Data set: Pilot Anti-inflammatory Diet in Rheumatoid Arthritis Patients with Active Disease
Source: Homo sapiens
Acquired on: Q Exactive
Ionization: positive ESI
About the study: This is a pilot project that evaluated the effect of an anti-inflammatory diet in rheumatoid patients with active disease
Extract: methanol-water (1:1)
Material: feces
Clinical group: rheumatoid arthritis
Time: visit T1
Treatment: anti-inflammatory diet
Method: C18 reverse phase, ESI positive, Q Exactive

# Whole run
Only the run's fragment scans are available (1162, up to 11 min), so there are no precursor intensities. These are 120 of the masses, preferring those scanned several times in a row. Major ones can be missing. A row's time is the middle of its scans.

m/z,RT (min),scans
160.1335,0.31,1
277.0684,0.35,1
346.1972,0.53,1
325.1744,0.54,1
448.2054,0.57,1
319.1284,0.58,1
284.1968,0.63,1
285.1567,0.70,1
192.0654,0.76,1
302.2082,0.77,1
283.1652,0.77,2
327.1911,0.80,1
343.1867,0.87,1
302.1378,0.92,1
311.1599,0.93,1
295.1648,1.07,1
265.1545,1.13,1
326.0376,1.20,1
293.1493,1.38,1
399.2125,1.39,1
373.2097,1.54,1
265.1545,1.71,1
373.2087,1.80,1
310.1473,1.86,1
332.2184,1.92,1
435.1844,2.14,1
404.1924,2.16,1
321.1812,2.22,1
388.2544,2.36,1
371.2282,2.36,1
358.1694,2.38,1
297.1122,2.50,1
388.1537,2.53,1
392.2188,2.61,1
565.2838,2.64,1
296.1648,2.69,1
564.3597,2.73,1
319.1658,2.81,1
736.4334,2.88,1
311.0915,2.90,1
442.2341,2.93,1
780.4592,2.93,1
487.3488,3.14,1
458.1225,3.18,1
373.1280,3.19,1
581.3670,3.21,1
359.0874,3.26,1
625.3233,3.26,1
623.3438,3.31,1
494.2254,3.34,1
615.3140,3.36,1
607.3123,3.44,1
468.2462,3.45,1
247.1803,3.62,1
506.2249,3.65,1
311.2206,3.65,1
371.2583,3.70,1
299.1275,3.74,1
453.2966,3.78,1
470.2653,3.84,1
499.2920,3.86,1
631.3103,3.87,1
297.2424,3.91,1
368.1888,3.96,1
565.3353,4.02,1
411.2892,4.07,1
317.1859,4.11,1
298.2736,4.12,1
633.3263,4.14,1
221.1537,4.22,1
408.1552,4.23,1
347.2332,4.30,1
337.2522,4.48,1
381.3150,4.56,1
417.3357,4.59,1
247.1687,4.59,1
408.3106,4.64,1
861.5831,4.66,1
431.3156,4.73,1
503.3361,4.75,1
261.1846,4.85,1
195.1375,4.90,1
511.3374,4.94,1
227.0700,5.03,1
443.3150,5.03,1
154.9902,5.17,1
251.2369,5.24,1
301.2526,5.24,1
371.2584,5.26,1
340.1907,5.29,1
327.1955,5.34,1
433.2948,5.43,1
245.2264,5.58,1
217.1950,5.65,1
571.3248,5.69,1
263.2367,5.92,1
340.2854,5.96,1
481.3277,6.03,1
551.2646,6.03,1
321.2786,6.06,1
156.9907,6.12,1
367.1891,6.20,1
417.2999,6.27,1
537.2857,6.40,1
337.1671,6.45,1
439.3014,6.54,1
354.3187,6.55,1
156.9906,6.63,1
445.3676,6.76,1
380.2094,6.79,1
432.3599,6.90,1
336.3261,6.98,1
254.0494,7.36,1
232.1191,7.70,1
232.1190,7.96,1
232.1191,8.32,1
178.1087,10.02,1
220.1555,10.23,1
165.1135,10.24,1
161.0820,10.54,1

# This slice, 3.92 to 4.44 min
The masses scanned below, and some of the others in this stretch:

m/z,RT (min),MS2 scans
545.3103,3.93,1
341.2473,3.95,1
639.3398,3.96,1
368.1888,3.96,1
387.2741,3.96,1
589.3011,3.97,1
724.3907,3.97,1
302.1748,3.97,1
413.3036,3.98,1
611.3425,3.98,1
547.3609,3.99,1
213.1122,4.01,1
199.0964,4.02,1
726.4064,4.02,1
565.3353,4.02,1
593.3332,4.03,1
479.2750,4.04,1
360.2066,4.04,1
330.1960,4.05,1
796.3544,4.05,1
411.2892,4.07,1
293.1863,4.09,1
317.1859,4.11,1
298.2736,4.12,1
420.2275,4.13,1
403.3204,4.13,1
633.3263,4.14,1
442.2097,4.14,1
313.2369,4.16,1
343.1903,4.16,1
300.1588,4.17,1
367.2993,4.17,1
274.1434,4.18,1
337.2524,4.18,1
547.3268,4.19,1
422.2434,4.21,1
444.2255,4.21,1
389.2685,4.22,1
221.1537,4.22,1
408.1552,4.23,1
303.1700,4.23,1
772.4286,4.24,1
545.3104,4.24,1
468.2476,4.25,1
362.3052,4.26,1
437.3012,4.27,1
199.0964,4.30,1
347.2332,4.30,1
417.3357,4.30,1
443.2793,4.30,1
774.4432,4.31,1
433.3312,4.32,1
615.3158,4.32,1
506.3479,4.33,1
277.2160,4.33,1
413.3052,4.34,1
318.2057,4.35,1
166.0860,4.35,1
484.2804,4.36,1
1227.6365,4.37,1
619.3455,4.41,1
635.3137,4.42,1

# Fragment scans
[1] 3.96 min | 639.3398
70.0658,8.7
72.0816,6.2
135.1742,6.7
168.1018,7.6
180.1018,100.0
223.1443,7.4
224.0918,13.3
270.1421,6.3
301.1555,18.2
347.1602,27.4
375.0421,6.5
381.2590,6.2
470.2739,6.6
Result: Tentative composition C34H47N4O8+. This scan alone may not settle the call.

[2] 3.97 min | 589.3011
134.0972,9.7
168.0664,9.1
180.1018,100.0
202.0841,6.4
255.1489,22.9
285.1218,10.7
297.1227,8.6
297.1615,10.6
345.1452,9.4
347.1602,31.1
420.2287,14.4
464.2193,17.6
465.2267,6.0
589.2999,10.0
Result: Tentative composition C33H41N4O6+.
Possible structures for C33H40N4O6 [M+H]+ (probability): C=CC1=C(C)C(Cc2[nH]c(Cc3[nH]c(CC4NC(=O)C(C)=C4C=C)c(C)c3CCC(=O)O)c(CCC(=O)O)c2C)NC1=O: 25%; C=CC1=C(C)C(Cc2[nH]c(Cc3[nH]c(CC4NC(=O)C(C=C)=C4C)c(C)c3CCC(=O)O)c(CCC(=O)O)c2C)NC1=O (in silico): 4%; other: 71%

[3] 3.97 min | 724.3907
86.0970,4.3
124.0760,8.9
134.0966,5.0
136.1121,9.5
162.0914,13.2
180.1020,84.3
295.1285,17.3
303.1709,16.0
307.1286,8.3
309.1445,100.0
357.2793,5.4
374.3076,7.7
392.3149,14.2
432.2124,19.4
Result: Small ions: 136.1121 C9H14N+, 134.0966 C9H12N+, 124.0760 C7H10NO+.

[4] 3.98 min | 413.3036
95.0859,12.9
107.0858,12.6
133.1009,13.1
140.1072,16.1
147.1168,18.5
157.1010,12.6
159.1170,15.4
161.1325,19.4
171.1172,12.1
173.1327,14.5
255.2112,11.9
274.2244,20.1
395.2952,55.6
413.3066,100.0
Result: Tentative composition C27H41O3+. This scan alone may not settle the call.
Possible structures (probability): CC=C1C(=O)C2(C)C(CCC3(C)C(C(C)CCC(=O)O)CCC32)C2(C)CCC(O)CC12 as [M+H-H2O]+: 4%; CC=CC1C(=O)C2C3CCC(C(C)CCC(=O)O)C3(C)CCC2C2(C)CCC(O)CC12 as [M+H-H2O]+: 3%; CC(C=CC(=O)O)C1CCC2(C)C3=CCC4C(C)(C)C(=O)CCC4(C)C3CCC12C as [M+H]+: 3%; CCC1C(=C=O)C2C3CCC(C(C)CCC(=O)O)C3(C)CCC2C2(C)CCC(O)CC12 as [M+H-H2O]+: 3%; other: 87%

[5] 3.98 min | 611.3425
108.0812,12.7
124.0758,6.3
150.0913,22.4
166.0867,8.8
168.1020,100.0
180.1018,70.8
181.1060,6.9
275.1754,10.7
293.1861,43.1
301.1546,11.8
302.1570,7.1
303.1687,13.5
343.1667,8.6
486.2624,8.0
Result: Likely formula C33H46N4O7 ([M+H]+, ion C33H47N4O7+).

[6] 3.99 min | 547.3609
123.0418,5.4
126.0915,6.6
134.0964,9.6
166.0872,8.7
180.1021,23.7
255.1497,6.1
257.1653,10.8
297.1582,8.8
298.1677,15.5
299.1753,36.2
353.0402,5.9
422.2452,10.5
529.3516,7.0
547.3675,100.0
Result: Mass differences fit H2O to 529.3516. Small ions: 166.0872 C9H12NO2+, 134.0964 C9H12N+, 126.0915 C7H12NO+.

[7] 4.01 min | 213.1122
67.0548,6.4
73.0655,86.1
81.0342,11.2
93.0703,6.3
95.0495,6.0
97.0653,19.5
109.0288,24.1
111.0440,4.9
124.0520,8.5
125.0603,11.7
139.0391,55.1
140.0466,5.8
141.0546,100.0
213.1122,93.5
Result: Likely formula C11H16O4 ([M+H]+, ion C11H17O4+).

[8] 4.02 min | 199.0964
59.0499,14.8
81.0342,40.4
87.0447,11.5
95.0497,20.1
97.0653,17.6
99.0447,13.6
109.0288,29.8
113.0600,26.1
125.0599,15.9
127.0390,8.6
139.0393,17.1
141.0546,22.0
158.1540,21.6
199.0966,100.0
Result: Likely formula C10H14O4 ([M+H]+, ion C10H15O4+).
Possible structures for C10H14O4 [M+H]+ (probability): 2-[5-(methoxymethyl)furan-2-yl]-1,3-dioxane, COCc1ccc(C2OCCCO2)o1: 23%; other: 77%

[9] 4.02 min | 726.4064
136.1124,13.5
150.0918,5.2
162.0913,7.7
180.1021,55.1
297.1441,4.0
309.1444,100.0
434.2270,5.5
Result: Small ions: 150.0918 C9H12NO+, 136.1124 C9H14N+.

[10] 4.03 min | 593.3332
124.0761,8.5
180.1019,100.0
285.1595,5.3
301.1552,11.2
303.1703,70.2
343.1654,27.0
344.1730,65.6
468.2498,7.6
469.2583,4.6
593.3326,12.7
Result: Tentatively Urobilinogen, CCC1=C(C)C(Cc2[nH]c(Cc3[nH]c(CC4NC(=O)C(C)=C4CC)c(C)c3CCC(=O)O)c(CCC(=O)O)c2C)NC1=O (C33H44N4O6, [M+H]+).
Possible structures for C33H44N4O6 [M+H]+ (probability): Urobilinogen, CCC1=C(C)C(Cc2[nH]c(Cc3[nH]c(CC4NC(=O)C(C)=C4CC)c(C)c3CCC(=O)O)c(CCC(=O)O)c2C)NC1=O: 58%; CCC=C(C)C(Cc1[nH]c(C=C2N=C(CC3NC(=O)C(C)=C3CC)C(C)=C2CCC(=O)O)c(CCC(=O)O)c1C)NC=O: 5%; other: 37%

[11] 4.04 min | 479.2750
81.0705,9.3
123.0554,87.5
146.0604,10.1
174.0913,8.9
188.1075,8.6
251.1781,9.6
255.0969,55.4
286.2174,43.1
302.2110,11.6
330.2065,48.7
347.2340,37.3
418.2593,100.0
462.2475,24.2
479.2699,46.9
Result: Mass differences fit C5H8O4 to 347.2340. Tentative composition C25H39N2O7+.

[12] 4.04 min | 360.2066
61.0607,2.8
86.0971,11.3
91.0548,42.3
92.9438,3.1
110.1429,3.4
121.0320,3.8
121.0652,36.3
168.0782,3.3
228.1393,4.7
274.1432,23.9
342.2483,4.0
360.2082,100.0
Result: Small ions: 121.0652 C8H9O+, 91.0548 C7H7+, 86.0971 C5H12N+.

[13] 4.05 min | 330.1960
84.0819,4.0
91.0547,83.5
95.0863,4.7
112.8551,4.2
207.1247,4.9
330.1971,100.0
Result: Likely formula C22H23N3 ([M+H]+, ion C22H24N3+).
Possible structures for C22H23N3 [M+H]+ (probability): 1,2,3-tribenzylguanidine, c1ccc(CN=C(NCc2ccccc2)NCc2ccccc2)cc1: 12%; other: 88%

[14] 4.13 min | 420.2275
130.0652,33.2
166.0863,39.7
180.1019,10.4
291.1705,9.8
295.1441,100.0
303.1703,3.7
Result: Tentative composition C25H30N3O3+.

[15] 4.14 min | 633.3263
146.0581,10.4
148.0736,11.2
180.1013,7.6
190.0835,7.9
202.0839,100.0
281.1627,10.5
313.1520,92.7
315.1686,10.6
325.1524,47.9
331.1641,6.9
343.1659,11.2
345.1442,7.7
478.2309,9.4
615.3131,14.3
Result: Likely formula C33H46N4O7 ([M+Na]+, ion C33H46N4NaO7+). Class: Tetrapyrroles and derivatives.

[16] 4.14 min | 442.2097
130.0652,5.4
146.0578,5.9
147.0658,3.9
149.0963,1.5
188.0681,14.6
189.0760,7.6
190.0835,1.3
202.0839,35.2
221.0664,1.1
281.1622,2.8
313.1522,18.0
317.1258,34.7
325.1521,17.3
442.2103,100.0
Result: Likely formula C25H29N3O3 ([M+Na]+, ion C25H29N3NaO3+).

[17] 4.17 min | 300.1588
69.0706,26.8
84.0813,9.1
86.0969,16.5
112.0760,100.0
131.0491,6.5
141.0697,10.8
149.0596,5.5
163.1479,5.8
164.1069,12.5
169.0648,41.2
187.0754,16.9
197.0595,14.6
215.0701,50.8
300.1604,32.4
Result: Tentatively O=C(C=CC=CC=Cc1ccc(O)c(O)c1)N1CCCCC1 (C18H21NO3, [M+H]+).
Possible structures for C18H21NO3 [M+H]+ (probability): O=C(C=CC=CC=Cc1ccc(O)c(O)c1)N1CCCCC1: 55%; other: 45%

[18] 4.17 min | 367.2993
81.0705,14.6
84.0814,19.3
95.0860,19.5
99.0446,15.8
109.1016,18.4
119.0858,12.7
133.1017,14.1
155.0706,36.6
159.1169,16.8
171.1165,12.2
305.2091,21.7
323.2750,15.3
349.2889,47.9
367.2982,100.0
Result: Mass differences fit H2O to 349.2889. Small ions: 159.1169 C12H15+, 155.0706 C8H11O3+, 109.1016 C8H13+, 95.0860 C7H11+, 84.0814 C5H10N+.

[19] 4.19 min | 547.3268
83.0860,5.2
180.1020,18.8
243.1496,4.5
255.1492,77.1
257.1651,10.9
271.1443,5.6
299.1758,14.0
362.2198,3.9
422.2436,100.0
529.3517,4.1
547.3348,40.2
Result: Likely formula C32H42N4O4 ([M+H]+, ion C32H43N4O4+).

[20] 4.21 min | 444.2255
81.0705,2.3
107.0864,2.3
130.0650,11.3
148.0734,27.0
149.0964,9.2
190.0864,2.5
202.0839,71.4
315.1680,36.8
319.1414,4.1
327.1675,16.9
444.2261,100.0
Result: Tentative composition C25H31N3NaO3+. Class: Indoles and derivatives.

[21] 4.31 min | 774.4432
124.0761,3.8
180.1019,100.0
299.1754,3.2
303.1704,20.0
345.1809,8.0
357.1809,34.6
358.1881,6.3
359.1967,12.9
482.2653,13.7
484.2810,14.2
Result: Tentative composition C43H60N5O8+.

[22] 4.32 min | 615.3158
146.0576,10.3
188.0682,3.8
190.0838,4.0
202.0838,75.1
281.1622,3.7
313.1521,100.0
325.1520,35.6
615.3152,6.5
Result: [M+Na]+ of C33H44N4O6, probably Urobilinogen, CCC1=C(C)C(Cc2[nH]c(Cc3[nH]c(CC4NC(=O)C(C)=C4CC)c(C)c3CCC(=O)O)c(CCC(=O)O)c2C)NC1=O.
Possible structures for C33H44N4O6 [M+Na]+ (probability): Urobilinogen, CCC1=C(C)C(Cc2[nH]c(Cc3[nH]c(CC4NC(=O)C(C)=C4CC)c(C)c3CCC(=O)O)c(CCC(=O)O)c2C)NC1=O: 74%; CCC1=C(C)C(Cc2[nH]c(Cc3[nH]c(CC4NC(=O)C(CC)=C4C)c(C)c3CCC(=O)O)c(CCC(=O)O)c2C)NC1=O: 8%; other: 18%

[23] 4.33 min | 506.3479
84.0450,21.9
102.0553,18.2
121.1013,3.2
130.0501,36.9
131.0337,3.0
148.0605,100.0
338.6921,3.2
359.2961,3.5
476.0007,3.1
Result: Tentatively glutamylolithocholic acid, CC(CCC(=O)NC(CCC(=O)O)C(=O)O)C1CCC2C3CCC4CC(O)CCC4(C)C3CCC12C or a related isomer (C29H47NO6, [M+H]+). Class: Steroids and steroid derivatives.
Possible structures for C29H47NO6 [M+H]+ (probability): glutamylolithocholic acid, CC(CCC(=O)NC(CCC(=O)O)C(=O)O)C1CCC2C3CCC4CC(O)CCC4(C)C3CCC12C: 41%; other: 59%

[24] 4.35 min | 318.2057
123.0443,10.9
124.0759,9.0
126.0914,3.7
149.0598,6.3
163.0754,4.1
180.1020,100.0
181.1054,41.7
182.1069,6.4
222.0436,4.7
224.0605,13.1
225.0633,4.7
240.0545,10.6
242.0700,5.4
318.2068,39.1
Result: Tentative composition C19H28NO3+.

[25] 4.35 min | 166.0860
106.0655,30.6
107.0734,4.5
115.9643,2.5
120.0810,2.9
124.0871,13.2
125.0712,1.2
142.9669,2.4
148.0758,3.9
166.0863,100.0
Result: Mass differences fit H2O to 148.0758, C2H4O2 to 106.0655. Tentative composition C9H12NO2+. This spectrum alone may not be enough to confirm it.
Possible structures for C9H11NO2 [M+H]+ (probability): 3-(3-aminophenyl)propanoic acid, Nc1cccc(CCC(=O)O)c1: 29%; 3-(4-Aminophenyl)propionic acid, Nc1ccc(CCC(=O)O)cc1: 3%; other: 68%

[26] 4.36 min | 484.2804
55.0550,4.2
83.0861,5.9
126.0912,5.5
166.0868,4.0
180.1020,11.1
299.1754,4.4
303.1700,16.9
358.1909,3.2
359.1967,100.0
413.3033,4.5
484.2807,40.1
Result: Small ions: 126.0912 C7H12NO+, 83.0861 C6H11+. Tentative formulas, best first: C27H38N3O5+ 0.22.

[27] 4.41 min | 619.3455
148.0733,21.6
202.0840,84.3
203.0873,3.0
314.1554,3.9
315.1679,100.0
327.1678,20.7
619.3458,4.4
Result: [M+Na]+ of C33H48N4O6, probably Stercobilinogen, CCC1C(=O)NC(Cc2[nH]c(Cc3[nH]c(CC4NC(=O)C(C)C4CC)c(C)c3CCC(=O)O)c(CCC(=O)O)c2C)C1C.
Possible structures for C33H48N4O6 [M+Na]+ (probability): Stercobilinogen, CCC1C(=O)NC(Cc2[nH]c(Cc3[nH]c(CC4NC(=O)C(C)C4CC)c(C)c3CCC(=O)O)c(CCC(=O)O)c2C)C1C: 77%; other: 23%

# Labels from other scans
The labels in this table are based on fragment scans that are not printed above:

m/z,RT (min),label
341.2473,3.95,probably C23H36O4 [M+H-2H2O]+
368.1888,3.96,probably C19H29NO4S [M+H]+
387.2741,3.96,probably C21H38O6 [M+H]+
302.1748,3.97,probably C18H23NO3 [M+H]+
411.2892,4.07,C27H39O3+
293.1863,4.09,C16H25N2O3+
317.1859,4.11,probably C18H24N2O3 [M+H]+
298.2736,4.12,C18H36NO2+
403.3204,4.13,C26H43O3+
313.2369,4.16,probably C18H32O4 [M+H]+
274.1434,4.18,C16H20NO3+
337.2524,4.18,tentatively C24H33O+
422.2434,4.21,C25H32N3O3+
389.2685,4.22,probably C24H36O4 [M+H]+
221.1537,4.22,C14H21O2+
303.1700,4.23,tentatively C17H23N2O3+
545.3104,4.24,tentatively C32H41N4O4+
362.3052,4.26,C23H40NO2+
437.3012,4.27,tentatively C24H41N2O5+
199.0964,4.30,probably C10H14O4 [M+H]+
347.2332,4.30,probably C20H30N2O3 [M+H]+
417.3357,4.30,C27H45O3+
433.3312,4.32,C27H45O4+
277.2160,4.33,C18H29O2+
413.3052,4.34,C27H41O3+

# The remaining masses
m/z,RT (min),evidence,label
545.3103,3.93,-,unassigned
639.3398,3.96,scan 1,tentatively C34H47N4O8+
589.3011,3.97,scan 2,tentatively C33H41N4O6+
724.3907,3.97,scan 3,unassigned
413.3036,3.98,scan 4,tentatively C27H41O3+
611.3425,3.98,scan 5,probably C33H46N4O7 [M+H]+
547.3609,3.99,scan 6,unassigned
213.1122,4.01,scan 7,probably C11H16O4 [M+H]+
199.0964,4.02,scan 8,probably C10H14O4 [M+H]+
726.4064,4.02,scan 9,unassigned
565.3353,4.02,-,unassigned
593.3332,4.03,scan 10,"tentatively Urobilinogen, C33H44N4O6 [M+H]+"
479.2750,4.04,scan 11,tentatively C25H39N2O7+
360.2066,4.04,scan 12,unassigned
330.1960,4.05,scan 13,probably C22H23N3 [M+H]+
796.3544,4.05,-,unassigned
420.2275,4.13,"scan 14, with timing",probably [M+H]+ of the molecule that gives 442.2097 (C25H29N3O3)
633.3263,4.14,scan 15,probably C33H46N4O7 [M+Na]+
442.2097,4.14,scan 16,probably C25H29N3O3 [M+Na]+
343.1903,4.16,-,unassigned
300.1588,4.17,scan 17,"tentatively O=C(C=CC=CC=Cc1ccc(O)c(O)c1)N1CCCCC1, C18H21NO3 [M+H]+"
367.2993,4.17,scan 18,unassigned
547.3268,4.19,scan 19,probably C32H42N4O4 [M+H]+
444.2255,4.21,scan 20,tentatively C25H31N3NaO3+
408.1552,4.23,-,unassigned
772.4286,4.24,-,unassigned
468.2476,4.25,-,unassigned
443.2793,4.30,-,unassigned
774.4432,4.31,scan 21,tentatively C43H60N5O8+
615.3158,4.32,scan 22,"likely Urobilinogen, C33H44N4O6 [M+Na]+"
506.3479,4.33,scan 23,"tentatively glutamylolithocholic acid or an isomer, C29H47NO6 [M+H]+"
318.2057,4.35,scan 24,tentatively C19H28NO3+
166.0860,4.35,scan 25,tentatively C9H12NO2+
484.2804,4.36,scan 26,unassigned
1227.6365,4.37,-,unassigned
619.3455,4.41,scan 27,"likely Stercobilinogen, C33H48N4O6 [M+Na]+"
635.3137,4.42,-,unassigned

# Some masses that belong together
- At 4.14 min, 2 masses probably come from one molecule, C25H29N3O3: 442.2097 [M+Na]+ and 420.2275 [M+H]+.